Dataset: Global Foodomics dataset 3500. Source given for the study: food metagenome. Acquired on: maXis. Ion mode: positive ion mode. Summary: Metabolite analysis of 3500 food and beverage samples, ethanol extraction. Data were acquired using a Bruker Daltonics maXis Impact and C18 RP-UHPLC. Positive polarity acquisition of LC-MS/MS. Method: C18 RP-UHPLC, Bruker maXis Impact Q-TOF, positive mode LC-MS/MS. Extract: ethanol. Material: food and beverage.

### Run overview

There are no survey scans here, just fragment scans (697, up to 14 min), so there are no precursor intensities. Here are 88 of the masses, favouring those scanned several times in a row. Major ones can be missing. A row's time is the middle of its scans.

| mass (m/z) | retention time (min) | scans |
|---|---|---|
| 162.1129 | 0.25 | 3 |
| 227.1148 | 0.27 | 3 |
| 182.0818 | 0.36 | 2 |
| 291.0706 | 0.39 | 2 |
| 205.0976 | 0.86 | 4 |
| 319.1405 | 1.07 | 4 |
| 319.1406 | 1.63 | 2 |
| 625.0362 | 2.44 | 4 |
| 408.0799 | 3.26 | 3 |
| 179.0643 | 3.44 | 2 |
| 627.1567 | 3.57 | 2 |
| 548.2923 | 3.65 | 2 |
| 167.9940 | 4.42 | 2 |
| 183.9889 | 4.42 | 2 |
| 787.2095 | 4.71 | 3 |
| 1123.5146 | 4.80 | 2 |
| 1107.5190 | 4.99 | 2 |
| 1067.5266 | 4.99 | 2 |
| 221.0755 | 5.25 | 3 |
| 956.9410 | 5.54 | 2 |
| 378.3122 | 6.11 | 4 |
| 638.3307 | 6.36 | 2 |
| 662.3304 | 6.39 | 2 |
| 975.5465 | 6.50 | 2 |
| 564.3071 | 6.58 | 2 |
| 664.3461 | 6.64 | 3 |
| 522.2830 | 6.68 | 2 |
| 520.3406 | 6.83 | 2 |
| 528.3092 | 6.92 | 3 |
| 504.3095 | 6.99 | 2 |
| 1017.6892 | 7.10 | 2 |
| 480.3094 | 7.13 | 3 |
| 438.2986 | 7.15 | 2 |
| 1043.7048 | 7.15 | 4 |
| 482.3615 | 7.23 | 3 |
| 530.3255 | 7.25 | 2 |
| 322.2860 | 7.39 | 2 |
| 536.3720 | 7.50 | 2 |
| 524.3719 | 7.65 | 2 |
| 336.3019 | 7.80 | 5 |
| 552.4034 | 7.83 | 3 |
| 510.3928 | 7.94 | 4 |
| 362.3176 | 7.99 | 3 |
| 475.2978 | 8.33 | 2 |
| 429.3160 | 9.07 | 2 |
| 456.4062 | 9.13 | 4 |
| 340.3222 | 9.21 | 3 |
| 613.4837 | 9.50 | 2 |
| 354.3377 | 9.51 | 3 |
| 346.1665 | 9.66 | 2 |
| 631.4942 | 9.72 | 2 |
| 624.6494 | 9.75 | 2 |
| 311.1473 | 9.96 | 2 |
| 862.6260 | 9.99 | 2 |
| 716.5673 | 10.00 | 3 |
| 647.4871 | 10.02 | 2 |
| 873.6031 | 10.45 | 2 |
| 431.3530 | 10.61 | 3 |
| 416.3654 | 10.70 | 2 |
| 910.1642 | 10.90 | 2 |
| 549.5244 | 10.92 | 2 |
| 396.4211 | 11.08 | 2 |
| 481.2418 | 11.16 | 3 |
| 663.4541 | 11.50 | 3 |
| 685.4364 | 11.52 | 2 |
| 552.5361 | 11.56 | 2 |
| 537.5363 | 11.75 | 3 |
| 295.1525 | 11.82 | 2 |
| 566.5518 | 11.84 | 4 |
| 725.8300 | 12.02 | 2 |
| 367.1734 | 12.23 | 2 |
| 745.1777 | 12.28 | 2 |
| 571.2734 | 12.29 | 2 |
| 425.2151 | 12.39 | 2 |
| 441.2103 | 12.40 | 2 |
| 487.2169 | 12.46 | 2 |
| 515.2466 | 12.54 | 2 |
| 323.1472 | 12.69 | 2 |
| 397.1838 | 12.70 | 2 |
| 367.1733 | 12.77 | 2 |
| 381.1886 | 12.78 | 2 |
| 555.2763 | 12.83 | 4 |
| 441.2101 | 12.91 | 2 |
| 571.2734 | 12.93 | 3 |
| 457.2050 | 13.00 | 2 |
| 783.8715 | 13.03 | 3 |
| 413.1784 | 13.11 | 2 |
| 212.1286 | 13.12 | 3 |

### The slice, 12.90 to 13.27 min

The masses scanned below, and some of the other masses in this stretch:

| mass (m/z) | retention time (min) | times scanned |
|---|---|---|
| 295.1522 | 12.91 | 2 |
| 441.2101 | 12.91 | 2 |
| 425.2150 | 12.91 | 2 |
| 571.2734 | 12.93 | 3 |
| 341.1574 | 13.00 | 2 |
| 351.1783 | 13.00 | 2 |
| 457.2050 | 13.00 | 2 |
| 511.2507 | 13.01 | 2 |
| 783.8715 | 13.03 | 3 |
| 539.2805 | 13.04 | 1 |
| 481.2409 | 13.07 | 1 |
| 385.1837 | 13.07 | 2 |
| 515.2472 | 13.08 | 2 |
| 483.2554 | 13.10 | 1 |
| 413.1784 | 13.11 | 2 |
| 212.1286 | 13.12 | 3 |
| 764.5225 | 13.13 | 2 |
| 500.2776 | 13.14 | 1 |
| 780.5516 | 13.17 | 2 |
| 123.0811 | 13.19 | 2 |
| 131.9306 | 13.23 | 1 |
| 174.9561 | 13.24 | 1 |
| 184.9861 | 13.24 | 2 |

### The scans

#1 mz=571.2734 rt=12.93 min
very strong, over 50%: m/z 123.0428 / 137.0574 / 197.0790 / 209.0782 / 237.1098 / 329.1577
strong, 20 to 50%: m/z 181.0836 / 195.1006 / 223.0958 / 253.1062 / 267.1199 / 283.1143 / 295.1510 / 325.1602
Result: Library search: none. No confident formula.

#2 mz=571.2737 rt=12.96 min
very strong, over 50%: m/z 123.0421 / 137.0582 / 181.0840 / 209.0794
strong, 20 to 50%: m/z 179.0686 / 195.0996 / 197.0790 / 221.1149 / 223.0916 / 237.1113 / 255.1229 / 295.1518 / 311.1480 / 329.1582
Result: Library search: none. No confident formula.

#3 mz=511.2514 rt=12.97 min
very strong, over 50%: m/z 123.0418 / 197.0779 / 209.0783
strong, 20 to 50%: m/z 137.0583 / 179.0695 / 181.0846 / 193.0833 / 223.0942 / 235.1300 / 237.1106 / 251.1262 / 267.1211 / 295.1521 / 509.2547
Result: Ion formula probably C22H35N6O8+. This spectrum alone may not be enough to confirm it.
Ranked candidates for C22H34N6O8 [M+H]+:
CC(NC(=O)C1CCCN1C(=O)CNC(=O)C1CC(O)CN1C(=O)C1CCCN1C(=O)CN)C(=O)O, p=52%
not listed, p=48%
Annotated peaks:
267.1211: C10H15N6O3+
251.1262: C10H15N6O2+
237.1106: C9H13N6O2+
235.1300: C9H19N2O5+
197.0779: C5H13N2O6+
181.0846: C6H9N6O+
179.0695: C8H9N3O2+•

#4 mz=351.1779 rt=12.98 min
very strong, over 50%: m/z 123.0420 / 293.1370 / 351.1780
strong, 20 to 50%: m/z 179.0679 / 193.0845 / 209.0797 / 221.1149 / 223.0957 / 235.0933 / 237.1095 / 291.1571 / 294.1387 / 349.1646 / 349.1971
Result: C17H28NaO6+; most likely C17H28O6 as [M+Na]+. No structure assigned.

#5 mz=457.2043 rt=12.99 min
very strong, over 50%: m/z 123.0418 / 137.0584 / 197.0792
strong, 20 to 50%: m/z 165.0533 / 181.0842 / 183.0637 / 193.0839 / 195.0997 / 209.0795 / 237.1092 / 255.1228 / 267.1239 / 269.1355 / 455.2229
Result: C20H34NaO10+; most likely C20H34O10 as [M+Na]+. No structure assigned.
Annotated peaks:
267.1239: C14H19O5+
209.0795: C9H14NaO4+
197.0792: C8H14NaO4+
195.0997: C9H16NaO3+
193.0839: C9H14NaO3+
183.0637: C7H12NaO4+
181.0842: C8H14NaO3+
165.0533: C7H10NaO3+
137.0584: C6H10NaO2+

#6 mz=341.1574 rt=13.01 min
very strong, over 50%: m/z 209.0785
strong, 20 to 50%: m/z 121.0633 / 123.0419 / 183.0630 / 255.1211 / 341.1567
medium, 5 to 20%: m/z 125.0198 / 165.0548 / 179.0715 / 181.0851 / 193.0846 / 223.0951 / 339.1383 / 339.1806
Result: Ion formula probably C15H26NaO7+. This ion alone may not settle the call.
Annotated peaks:
341.1567: C15H26NaO7+ precursor
255.1211: C11H20NaO5+ (C4H6O2 lost)
223.0951: C10H16NaO4+
209.0785: C9H14NaO4+
193.0846: C9H14NaO3+
183.0630: C7H12NaO4+
181.0851: C8H14NaO3+
179.0715: C10H11O3+
165.0548: C9H9O3+
121.0633: C6H10NaO+

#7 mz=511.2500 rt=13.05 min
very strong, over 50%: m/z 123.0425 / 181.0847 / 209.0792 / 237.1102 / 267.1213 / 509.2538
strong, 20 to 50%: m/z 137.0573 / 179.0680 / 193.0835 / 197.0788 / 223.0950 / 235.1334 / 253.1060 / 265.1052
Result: Ion formula probably C22H35N6O8+. This spectrum alone may not be enough to confirm it.
Annotated peaks:
267.1213: C10H15N6O3+
253.1060: C9H13N6O3+
235.1334: C14H19O3+
223.0950: C8H11N6O2+
209.0792: C7H9N6O2+
197.0788: C6H9N6O2+
181.0847: C6H9N6O+

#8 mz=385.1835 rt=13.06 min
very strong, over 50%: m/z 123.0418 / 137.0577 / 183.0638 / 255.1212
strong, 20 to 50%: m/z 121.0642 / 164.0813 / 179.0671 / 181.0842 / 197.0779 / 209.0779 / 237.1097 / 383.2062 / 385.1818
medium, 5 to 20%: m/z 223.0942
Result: Ion formula probably C17H30NaO8+.
Annotated peaks:
255.1212: C11H20NaO5+
183.0638: C7H12NaO4+
181.0842: C8H14NaO3+
137.0577: C6H10NaO2+

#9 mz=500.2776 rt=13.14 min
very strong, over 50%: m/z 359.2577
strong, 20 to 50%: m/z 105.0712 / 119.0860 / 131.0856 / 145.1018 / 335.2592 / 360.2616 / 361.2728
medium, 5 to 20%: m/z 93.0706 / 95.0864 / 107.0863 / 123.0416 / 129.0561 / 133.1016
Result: Lipid: LPE 20:5 (C25H42NO7P, [M+H]+).
Annotated peaks:
335.2592: C21H35O3+
145.1018: C11H13+
133.1016: C10H13+
131.0856: C10H11+
129.0561: C6H9O3+
119.0860: C9H11+
107.0863: C8H11+
105.0712: C8H9+
95.0864: C7H11+
93.0706: C7H9+

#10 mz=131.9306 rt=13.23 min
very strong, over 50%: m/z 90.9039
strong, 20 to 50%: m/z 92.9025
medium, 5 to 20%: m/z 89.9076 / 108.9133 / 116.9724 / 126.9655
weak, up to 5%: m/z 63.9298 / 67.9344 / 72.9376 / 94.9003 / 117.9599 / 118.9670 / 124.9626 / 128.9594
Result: Reads as inorganic or metal-containing ion.

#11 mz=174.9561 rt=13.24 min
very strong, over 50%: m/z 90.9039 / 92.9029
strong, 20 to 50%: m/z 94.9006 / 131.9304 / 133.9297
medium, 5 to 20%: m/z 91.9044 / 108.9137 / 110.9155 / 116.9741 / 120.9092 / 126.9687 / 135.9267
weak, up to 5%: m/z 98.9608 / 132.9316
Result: Reads as inorganic or metal-containing ion.

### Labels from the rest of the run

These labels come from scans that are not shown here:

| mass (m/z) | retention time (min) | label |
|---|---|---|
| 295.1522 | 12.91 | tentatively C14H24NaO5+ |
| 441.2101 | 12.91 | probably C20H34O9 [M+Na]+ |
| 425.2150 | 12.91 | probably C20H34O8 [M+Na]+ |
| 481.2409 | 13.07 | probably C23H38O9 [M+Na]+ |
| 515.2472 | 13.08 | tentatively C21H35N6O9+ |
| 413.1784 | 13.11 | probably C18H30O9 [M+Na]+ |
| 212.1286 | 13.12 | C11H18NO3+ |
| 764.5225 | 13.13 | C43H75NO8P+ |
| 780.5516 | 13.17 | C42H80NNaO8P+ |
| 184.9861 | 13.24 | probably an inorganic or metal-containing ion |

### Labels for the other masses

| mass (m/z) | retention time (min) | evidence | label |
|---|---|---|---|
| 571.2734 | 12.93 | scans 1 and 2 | not assigned |
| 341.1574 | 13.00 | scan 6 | tentatively C15H26NaO7+ |
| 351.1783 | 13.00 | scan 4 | probably C17H28O6 [M+Na]+ |
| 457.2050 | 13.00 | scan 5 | probably C20H34O10 [M+Na]+ |
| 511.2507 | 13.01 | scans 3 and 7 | tentatively C22H35N6O8+ |
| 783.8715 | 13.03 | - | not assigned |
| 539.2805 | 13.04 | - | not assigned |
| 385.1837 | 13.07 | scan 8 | tentatively C17H30NaO8+ |
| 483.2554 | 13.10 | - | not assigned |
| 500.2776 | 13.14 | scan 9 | LPE 20:5, C25H42NO7P [M+H]+ |
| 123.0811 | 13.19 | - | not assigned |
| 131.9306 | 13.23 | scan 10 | probably an inorganic or metal-containing ion |
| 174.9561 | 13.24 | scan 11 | probably an inorganic or metal-containing ion |